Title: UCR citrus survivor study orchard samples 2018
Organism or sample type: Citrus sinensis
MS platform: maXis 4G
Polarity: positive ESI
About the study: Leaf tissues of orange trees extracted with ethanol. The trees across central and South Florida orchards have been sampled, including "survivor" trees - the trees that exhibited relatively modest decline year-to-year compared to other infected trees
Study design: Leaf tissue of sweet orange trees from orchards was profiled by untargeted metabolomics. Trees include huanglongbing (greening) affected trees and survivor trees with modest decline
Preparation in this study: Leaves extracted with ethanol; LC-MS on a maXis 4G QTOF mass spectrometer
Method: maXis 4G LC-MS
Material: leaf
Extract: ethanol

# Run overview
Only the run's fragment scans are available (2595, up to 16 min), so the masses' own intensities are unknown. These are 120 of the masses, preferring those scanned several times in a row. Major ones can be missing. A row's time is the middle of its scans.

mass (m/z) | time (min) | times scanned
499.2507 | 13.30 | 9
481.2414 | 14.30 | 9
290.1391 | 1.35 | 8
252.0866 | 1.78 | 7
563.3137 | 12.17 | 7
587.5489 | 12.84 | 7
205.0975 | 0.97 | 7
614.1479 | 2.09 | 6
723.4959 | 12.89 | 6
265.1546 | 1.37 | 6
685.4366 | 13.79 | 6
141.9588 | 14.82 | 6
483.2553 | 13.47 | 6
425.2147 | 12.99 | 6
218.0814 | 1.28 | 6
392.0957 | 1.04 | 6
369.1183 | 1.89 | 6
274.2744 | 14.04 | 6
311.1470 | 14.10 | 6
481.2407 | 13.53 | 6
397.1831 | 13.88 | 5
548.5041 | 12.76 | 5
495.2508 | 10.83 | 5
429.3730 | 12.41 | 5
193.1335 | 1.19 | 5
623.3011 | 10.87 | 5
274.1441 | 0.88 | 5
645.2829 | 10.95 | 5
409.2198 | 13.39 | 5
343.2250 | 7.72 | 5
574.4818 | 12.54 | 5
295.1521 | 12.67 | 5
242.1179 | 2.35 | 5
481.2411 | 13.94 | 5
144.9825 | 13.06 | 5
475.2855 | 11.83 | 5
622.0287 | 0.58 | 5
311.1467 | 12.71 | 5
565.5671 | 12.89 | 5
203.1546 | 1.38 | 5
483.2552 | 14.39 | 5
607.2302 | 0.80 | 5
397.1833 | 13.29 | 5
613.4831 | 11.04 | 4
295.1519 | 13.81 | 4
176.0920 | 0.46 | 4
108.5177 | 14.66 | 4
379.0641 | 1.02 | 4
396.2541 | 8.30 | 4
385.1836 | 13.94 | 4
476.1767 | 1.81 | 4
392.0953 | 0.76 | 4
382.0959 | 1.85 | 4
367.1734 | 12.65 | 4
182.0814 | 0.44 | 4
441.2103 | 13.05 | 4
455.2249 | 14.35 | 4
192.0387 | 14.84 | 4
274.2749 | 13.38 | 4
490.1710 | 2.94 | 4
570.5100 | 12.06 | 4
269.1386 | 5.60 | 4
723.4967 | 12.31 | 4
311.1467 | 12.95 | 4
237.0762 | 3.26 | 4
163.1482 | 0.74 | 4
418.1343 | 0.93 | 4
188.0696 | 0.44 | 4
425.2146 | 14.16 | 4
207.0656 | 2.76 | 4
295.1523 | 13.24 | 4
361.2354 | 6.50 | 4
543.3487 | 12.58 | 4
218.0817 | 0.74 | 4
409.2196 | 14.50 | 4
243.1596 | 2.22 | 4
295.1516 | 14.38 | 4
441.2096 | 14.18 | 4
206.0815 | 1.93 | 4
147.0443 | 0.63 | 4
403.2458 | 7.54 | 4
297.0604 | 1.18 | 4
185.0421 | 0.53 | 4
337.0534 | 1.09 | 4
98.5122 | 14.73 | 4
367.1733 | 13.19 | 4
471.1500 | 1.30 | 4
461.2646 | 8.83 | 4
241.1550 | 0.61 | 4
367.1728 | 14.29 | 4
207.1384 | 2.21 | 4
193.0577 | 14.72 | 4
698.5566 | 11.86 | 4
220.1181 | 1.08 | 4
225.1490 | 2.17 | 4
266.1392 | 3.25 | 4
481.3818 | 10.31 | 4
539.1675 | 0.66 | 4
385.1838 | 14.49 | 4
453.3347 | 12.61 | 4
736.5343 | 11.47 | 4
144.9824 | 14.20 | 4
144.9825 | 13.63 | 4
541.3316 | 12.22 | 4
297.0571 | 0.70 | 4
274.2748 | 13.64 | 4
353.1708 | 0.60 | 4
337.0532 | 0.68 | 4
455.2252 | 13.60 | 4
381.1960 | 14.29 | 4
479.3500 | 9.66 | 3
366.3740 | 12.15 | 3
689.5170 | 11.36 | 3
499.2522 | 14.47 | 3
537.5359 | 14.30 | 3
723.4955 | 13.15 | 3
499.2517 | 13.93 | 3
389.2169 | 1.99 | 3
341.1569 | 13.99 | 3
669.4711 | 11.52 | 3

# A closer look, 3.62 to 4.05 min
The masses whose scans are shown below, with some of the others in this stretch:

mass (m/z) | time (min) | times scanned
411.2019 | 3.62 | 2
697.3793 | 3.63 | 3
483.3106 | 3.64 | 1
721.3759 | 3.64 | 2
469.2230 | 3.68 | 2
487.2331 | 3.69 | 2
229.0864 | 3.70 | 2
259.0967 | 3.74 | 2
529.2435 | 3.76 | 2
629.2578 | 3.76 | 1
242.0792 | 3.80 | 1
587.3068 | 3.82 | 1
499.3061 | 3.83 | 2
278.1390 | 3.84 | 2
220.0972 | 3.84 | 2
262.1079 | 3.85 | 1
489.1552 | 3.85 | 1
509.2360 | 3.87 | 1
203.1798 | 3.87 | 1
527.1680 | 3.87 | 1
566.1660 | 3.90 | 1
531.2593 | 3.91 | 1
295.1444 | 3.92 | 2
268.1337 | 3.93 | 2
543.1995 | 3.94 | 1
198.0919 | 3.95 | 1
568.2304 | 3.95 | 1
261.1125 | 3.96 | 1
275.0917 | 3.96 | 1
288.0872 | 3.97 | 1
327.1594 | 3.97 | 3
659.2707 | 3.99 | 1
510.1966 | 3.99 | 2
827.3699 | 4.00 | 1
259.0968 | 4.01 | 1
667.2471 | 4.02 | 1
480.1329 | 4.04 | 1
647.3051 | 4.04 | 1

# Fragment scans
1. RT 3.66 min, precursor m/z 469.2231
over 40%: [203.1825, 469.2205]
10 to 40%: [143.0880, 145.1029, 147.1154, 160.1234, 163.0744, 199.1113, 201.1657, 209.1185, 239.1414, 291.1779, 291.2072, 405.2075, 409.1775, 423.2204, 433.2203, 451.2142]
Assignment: Ion formula C27H33O7+; adduct and structure open. This scan alone may not settle the call.

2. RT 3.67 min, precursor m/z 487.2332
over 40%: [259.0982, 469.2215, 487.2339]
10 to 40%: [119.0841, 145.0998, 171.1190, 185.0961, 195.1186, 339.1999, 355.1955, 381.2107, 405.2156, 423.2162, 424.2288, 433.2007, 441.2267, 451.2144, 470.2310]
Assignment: Ion formula C27H35O8+; adduct and structure open.

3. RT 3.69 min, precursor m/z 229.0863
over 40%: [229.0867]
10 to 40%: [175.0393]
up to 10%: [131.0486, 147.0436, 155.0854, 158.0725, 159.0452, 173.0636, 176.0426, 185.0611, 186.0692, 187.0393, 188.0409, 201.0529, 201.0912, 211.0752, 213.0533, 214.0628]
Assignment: Likely formula C14H12O3 ([M+H]+, ion C14H13O3+).
Structure candidates for C14H12O3 [M+H]+, most likely first:
  0.09 Seselin, CC1(C)C=Cc2c(ccc3ccc(=O)oc23)O1
  0.09 Xanthyletin, CC1(C)C=Cc2cc3ccc(=O)oc3cc2O1
  0.82 something else
Peak assignments:
  m/z 131.0486 C9H7O+ (C5H6O2 lost)
  m/z 147.0436 C9H7O2+ (C5H6O lost)
  m/z 155.0854 C12H11+ (C2H2O3 lost)
  m/z 158.0725 C11H10O+•
  m/z 159.0452 C10H7O2+ (C4H6O lost)
  m/z 175.0393 C10H7O3+ (C4H6 lost)
  m/z 187.0393 C11H7O3+ (C3H6 lost)
  m/z 201.0912 C13H13O2+ (CO lost)
  m/z 211.0752 C14H11O2+ (H2O lost)
  m/z 214.0628 C13H10O3+•
  m/z 229.0867 C14H13O3+ (precursor)

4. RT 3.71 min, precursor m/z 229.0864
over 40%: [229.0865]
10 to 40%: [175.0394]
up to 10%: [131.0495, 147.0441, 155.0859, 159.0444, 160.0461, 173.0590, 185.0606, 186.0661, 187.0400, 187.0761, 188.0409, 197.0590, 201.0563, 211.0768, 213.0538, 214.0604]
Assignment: Ion formula C14H13O3+; adduct and structure open. Another ion of the same compound would help confirm this.
Peak assignments:
  m/z 131.0495 C9H7O+ (C5H6O2 lost)
  m/z 147.0441 C9H7O2+ (C5H6O lost)
  m/z 155.0859 C12H11+ (C2H2O3 lost)
  m/z 159.0444 C10H7O2+ (C4H6O lost)
  m/z 173.0590 C11H9O2+ (C3H4O lost)
  m/z 175.0394 C10H7O3+ (C4H6 lost)
  m/z 185.0606 C12H9O2+ (C2H4O lost)
  m/z 187.0400 C11H7O3+ (C3H6 lost)
  m/z 187.0761 C12H11O2+ (C2H2O lost)
  m/z 197.0590 C13H9O2+ (CH4O lost)
  m/z 229.0865 C14H13O3+ (precursor)

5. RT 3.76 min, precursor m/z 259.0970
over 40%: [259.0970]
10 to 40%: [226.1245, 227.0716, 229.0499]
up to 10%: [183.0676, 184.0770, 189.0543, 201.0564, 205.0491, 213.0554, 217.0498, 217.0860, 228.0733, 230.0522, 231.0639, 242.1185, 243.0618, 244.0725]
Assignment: Likely formula C15H14O4 ([M+H]+, ion C15H15O4+).
Structure candidates for C15H14O4 [M+H]+, most likely first:
  0.24 Xanthoxyletin, COc1c2c(cc3oc(=O)ccc13)OC(C)(C)C=C2
  0.07 5-Methoxyseselin, COc1cc2c(c3oc(=O)ccc13)C=CC(C)(C)O2
  0.69 something else
Peak assignments:
  m/z 189.0543 C11H9O3+ (C4H6O lost)
  m/z 205.0491 C11H9O4+ (C4H6 lost)
  m/z 213.0554 C13H9O3+ (C2H6O lost)
  m/z 217.0498 C12H9O4+ (C3H6 lost)
  m/z 217.0860 C13H13O3+ (C2H2O lost)
  m/z 229.0499 C13H9O4+ (C2H6 lost)
  m/z 244.0725 C14H12O4+•
  m/z 259.0970 C15H15O4+ (precursor)

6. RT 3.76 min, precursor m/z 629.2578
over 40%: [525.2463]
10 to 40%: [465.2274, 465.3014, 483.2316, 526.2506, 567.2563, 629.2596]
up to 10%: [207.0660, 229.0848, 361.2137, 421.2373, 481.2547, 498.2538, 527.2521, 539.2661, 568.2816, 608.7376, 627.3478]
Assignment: Likely formula C31H42O12 ([M+Na]+, ion C31H42NaO12+).
Peak assignments:
  m/z 207.0660 C11H11O4+
  m/z 229.0848 C12H14NaO3+
  m/z 361.2137 C23H30NaO2+
  m/z 421.2373 C27H33O4+
  m/z 465.2274 C28H33O6+
  m/z 525.2463 C28H38NaO8+
  m/z 567.2563 C30H40NaO9+ (CH2O3 lost)
  m/z 629.2596 C31H42NaO12+ (precursor)

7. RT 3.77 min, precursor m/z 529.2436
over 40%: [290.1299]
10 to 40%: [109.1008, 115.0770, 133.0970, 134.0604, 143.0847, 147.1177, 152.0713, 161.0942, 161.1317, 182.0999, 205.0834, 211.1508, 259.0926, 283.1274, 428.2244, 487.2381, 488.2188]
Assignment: Small ions: 152.0713 C8H10NO2+, 147.1177 C11H15+, 133.0970 C5H13N2O2+, 109.1008 C8H13+.

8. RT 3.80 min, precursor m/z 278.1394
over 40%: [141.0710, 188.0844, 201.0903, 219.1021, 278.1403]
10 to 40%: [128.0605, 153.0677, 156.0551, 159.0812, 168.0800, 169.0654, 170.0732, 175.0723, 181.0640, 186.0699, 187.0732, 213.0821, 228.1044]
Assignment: Ion formula C15H20NO4+; adduct and structure open. This scan alone may not settle the call.

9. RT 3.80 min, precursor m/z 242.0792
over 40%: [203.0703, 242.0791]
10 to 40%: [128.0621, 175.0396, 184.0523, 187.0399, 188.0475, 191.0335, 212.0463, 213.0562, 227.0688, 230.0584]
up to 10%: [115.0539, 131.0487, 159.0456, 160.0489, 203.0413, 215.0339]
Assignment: Ion formula probably C12H13NNaO3+. Another ion of the same compound would help confirm this.
Peak assignments:
  m/z 115.0539 C9H7+
  m/z 128.0621 C10H8+•
  m/z 131.0487 C9H7O+
  m/z 175.0396 C10H7O3+ (C2H6NNa lost)
  m/z 184.0523 C12H8O2+•
  m/z 187.0399 C11H7O3+
  m/z 203.0703 C12H11O3+ (H2NNa lost)
  m/z 242.0791 C12H13NNaO3+ (precursor)

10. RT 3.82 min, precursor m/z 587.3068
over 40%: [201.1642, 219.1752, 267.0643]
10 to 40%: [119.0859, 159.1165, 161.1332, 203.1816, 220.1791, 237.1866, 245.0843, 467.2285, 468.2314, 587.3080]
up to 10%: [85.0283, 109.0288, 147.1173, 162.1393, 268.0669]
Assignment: Ion formula probably C29H47O12+.
Peak assignments:
  m/z 85.0283 C4H5O2+
  m/z 109.0288 C6H5O2+
  m/z 119.0859 C9H11+
  m/z 147.1173 C11H15+
  m/z 159.1165 C12H15+
  m/z 161.1332 C12H17+
  m/z 201.1642 C15H21+
  m/z 219.1752 C15H23O+
  m/z 467.2285 C24H35O9+
  m/z 587.3080 C29H47O12+ (precursor)

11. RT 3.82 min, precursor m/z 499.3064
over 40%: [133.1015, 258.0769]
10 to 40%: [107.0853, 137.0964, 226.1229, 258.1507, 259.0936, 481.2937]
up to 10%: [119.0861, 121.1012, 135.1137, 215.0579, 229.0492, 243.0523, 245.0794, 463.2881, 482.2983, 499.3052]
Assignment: Small ions: 137.0964 C9H13O+, 133.1015 C10H13+, 121.1012 C9H13+, 119.0861 C9H11+, 107.0853 C8H11+.

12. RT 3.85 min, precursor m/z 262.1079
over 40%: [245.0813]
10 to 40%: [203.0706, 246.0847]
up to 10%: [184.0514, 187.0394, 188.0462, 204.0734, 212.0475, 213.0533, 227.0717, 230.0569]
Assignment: Ion formula C14H16NO4+; adduct and structure open.
Peak assignments:
  m/z 187.0394 C11H7O3+ (C3H9NO lost)
  m/z 203.0706 C12H11O3+ (C2H5NO lost)
  m/z 245.0813 C14H13O4+ (NH3 lost)

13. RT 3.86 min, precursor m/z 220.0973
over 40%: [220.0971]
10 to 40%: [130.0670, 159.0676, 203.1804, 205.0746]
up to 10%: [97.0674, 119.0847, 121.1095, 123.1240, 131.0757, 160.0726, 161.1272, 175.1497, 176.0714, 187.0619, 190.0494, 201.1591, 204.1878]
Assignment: Ion formula C12H14NO3+; adduct and structure open.
Peak assignments:
  m/z 119.0847 C9H11+
  m/z 159.0676 C10H9NO+•
  m/z 176.0714 C10H10NO2+ (C2H4O lost)
  m/z 190.0494 C10H8NO3+ (C2H6 lost)
  m/z 205.0746 C11H11NO3+•
  m/z 220.0971 C12H14NO3+ (precursor)

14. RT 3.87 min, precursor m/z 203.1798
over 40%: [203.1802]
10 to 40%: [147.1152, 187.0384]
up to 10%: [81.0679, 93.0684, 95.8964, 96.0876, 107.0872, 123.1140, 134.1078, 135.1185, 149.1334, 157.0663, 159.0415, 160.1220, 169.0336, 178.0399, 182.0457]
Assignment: Ion formula C15H23+; adduct and structure open.

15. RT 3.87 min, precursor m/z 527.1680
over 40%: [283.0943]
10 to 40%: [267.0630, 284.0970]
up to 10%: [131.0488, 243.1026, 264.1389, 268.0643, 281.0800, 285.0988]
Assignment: Likely formula C29H28O8 ([M+Na]+, ion C29H28NaO8+).
Peak assignments:
  m/z 131.0488 C9H7O+
  m/z 267.0630 C14H12NaO4+
  m/z 283.0943 C15H16NaO4+

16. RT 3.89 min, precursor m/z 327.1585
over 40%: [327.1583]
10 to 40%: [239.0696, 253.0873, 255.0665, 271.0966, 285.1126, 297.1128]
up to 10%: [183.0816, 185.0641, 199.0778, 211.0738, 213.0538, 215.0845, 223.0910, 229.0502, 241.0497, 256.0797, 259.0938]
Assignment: Likely formula C20H22O4 ([M+H]+, ion C20H23O4+).
Structure candidates for C20H22O4 [M+H]+, most likely first:
  0.29 Dentatin, C=CC(C)(C)c1c2c(c(OC)c3ccc(=O)oc13)C=CC(C)(C)O2
  0.17 C=CC(C)(C)c1c(OC)c2c(c3ccc(=O)oc13)OC(C)(C)C=C2
  0.54 something else
Peak assignments:
  m/z 183.0816 C13H11O+
  m/z 229.0502 C13H9O4+ (C7H14 lost)
  m/z 241.0497 C14H9O4+ (C6H14 lost)
  m/z 253.0873 C16H13O3+ (C4H10O lost)
  m/z 255.0665 C15H11O4+ (C5H12 lost)
  m/z 271.0966 C16H15O4+ (C4H8 lost)
  m/z 285.1126 C17H17O4+ (C3H6 lost)
  m/z 297.1128 C18H17O4+ (C2H6 lost)
  m/z 327.1583 C20H23O4+ (precursor)

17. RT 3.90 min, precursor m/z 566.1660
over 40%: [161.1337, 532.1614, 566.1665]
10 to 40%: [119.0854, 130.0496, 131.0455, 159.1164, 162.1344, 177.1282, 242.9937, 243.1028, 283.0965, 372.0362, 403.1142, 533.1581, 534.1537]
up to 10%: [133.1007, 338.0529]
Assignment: Small ions: 133.1007 C10H13+, 130.0496 C5H8NO3+, 119.0854 C9H11+.

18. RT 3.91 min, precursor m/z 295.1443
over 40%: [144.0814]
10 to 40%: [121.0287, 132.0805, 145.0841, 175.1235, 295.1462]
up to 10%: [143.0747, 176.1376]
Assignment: Likely formula C18H18N2O2 ([M+H]+, ion C18H19N2O2+).
Structure candidates for C18H18N2O2 [M+H]+, most likely first:
  0.16 CN(CCc1c[nH]c2ccccc12)C(=O)c1ccccc1O (in silico)
  0.84 something else
Peak assignments:
  m/z 121.0287 C7H5O2+
  m/z 132.0805 C9H10N+
  m/z 144.0814 C10H10N+
  m/z 175.1235 C11H15N2+
  m/z 295.1462 C18H19N2O2+ (precursor)

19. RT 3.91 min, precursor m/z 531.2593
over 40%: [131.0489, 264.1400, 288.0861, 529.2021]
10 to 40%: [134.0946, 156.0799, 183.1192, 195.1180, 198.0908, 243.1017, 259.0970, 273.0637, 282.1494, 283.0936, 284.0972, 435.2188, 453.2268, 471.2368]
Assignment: Precursor loses C2H4O2 to 471.2368.

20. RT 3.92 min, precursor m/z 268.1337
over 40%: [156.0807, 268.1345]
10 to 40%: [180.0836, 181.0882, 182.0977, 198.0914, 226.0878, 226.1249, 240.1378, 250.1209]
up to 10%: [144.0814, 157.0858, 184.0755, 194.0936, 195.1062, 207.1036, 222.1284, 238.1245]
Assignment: Ion formula C17H18NO2+; adduct and structure open.
Peak assignments:
  m/z 144.0814 C10H10N+
  m/z 156.0807 C11H10N+
  m/z 181.0882 C13H11N+•
  m/z 184.0755 C12H10NO+ (C5H8O lost)
  m/z 198.0914 C13H12NO+ (C4H6O lost)
  m/z 222.1284 C16H16N+ (CH2O2 lost)
  m/z 240.1378 C16H18NO+ (CO lost)
  m/z 268.1345 C17H18NO2+ (precursor)

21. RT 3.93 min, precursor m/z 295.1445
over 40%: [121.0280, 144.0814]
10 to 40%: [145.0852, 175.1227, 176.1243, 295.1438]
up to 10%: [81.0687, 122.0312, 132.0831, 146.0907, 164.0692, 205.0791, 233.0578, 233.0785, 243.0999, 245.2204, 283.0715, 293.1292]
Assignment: Ranked ion formulas (unconfirmed): C18H19N2O2+, score 0.61. Top candidate: [M+H]+ of C18H18N2O2. If C18H19N2O2+: assigned ions: 175.1227 C11H15N2+, 144.0814 C10H10N+, 121.0280 C7H5O2+.

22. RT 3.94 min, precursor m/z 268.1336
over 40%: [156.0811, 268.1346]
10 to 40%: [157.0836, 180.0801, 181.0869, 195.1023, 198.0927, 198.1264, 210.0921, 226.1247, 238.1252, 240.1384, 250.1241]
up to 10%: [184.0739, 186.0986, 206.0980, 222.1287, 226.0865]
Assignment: Ion formula C17H18NO2+; adduct and structure open.

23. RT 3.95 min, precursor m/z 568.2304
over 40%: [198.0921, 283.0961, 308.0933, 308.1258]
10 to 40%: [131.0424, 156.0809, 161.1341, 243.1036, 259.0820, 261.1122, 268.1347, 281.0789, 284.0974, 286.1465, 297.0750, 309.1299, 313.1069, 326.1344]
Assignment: Small ions: 156.0809 C11H10N+.

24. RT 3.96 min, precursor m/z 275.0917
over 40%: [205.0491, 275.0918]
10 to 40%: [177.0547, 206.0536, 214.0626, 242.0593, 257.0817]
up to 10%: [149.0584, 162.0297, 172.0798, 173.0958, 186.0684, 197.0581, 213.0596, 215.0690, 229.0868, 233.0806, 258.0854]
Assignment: Likely formula C15H14O5 ([M+H]+, ion C15H15O5+).
Peak assignments:
  m/z 177.0547 C10H9O3+ (C5H6O2 lost)
  m/z 205.0491 C11H9O4+ (C4H6O lost)
  m/z 214.0626 C13H10O3+•
  m/z 229.0868 C14H13O3+ (CH2O2 lost)
  m/z 257.0817 C15H13O4+ (H2O lost)
  m/z 275.0918 C15H15O5+ (precursor)

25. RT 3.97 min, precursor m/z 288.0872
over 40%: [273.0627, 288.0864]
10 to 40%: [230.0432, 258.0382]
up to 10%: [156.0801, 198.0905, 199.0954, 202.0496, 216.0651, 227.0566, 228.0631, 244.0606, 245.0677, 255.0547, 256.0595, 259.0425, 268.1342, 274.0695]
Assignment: Likely formula C15H13NO5 ([M+H]+, ion C15H14NO5+). This scan alone may not settle the call.
Peak assignments:
  m/z 156.0801 C11H10N+
  m/z 202.0496 C11H8NO3+ (C4H6O2 lost)
  m/z 216.0651 C12H10NO3+ (C3H4O2 lost)
  m/z 244.0606 C13H10NO4+ (C2H4O lost)
  m/z 273.0627 C14H11NO5+•
  m/z 288.0864 C15H14NO5+ (precursor)

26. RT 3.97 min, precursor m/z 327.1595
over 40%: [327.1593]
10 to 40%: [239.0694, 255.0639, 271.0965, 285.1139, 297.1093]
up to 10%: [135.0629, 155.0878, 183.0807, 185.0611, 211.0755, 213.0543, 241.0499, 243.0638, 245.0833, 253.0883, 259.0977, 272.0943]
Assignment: Ion formula C20H23O4+; adduct and structure open. This scan alone may not settle the call.

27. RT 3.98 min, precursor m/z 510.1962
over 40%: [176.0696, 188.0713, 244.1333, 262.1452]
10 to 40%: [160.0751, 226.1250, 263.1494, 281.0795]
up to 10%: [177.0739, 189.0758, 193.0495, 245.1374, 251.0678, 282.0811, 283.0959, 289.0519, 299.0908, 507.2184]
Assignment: Ion formula probably C24H32NO11+.
Peak assignments:
  m/z 160.0751 C10H10NO+
  m/z 188.0713 C11H10NO2+
  m/z 193.0495 C10H9O4+
  m/z 244.1333 C15H18NO2+
  m/z 262.1452 C15H20NO3+
  m/z 283.0959 C17H15O4+
  m/z 299.0908 C17H15O5+

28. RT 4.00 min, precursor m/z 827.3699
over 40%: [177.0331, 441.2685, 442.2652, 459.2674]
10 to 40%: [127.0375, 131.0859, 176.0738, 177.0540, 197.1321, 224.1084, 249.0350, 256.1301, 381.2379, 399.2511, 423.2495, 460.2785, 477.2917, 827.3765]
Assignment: Ion formula probably C38H60NaO18+. Another ion of the same compound would help confirm this.
Peak assignments:
  m/z 127.0375 C4H8NaO3+
  m/z 131.0859 C10H11+
  m/z 177.0540 C10H9O3+
  m/z 197.1321 C15H17+
  m/z 256.1301 C13H20O5+•
  m/z 399.2511 C23H36NaO4+
  m/z 423.2495 C25H36NaO4+
  m/z 441.2685 C20H41O10+
  m/z 460.2785 C25H41NaO6+•
  m/z 827.3765 C38H60NaO18+ (precursor)

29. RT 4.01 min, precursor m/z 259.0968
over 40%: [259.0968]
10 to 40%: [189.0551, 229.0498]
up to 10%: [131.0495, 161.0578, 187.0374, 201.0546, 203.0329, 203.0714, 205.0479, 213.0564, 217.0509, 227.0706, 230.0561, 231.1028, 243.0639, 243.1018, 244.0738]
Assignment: Likely formula C15H14O4 ([M+H]+, ion C15H15O4+).
Structure candidates for C15H14O4 [M+H]+, most likely first:
  0.24 Xanthoxyletin, COc1c2c(cc3oc(=O)ccc13)OC(C)(C)C=C2
  0.07 5-Methoxyseselin, COc1cc2c(c3oc(=O)ccc13)C=CC(C)(C)O2
  0.69 something else
Peak assignments:
  m/z 131.0495 C9H7O+
  m/z 189.0551 C11H9O3+ (C4H6O lost)
  m/z 201.0546 C12H9O3+ (C3H6O lost)
  m/z 203.0714 C12H11O3+ (C3H4O lost)
  m/z 227.0706 C14H11O3+ (CH4O lost)
  m/z 229.0498 C13H9O4+ (C2H6 lost)
  m/z 231.1028 C14H15O3+ (CO lost)
  m/z 244.0738 C14H12O4+•
  m/z 259.0968 C15H15O4+ (precursor)

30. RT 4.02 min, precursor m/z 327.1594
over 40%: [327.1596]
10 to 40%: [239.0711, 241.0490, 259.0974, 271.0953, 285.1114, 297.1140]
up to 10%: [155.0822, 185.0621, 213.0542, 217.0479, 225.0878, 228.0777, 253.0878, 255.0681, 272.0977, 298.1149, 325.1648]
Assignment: Ion formula C20H23O4+; adduct and structure open. This scan alone may not settle the call.

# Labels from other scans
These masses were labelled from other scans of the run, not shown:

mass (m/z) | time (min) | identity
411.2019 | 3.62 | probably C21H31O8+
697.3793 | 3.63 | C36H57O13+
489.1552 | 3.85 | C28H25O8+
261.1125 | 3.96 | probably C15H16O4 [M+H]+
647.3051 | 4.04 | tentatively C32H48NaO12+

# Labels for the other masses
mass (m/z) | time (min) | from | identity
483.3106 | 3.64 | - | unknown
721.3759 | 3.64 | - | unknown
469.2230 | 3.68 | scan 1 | probably C27H33O7+
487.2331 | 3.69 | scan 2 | probably C27H35O8+
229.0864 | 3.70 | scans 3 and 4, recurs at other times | probably C14H12O3 [M+H]+ (perhaps background, or a peak's tail)
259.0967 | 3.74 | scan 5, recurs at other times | probably C15H14O4 [M+H]+ (perhaps background, or a peak's tail)
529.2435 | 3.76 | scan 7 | unknown
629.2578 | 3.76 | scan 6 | probably C31H42O12 [M+Na]+
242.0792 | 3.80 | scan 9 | tentatively C12H13NNaO3+
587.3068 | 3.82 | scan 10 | tentatively C29H47O12+
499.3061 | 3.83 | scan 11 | unknown
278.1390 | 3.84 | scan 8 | probably C15H20NO4+
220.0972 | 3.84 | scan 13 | C12H14NO3+
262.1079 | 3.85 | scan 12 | C14H16NO4+
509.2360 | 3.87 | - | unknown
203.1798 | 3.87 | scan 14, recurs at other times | probably C15H23+ (perhaps background, or a peak's tail)
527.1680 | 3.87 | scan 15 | probably C29H28O8 [M+Na]+
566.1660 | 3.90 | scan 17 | unknown
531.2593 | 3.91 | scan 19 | unknown
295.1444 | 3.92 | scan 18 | probably C18H18N2O2 [M+H]+
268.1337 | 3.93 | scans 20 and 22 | C17H18NO2+
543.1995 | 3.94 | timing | probably [2M+Na]+ of the molecule that gives 261.1125 (C15H16O4)
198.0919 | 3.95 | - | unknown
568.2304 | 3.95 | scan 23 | unknown
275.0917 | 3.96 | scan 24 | probably C15H14O5 [M+H]+
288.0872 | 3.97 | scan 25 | probably C15H13NO5 [M+H]+
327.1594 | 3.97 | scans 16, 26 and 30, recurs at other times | probably C20H22O4 [M+H]+ (perhaps background, or a peak's tail)
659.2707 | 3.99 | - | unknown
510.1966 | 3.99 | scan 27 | tentatively C24H32NO11+
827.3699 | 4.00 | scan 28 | tentatively C38H60NaO18+
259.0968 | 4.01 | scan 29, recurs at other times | probably C15H14O4 [M+H]+ (perhaps background, or a peak's tail)
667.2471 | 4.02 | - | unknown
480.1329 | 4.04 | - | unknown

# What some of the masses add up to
- At 3.96 min, 2 masses probably come from one molecule, C15H16O4: 261.1125 [M+H]+ and 543.1995 [2M+Na]+.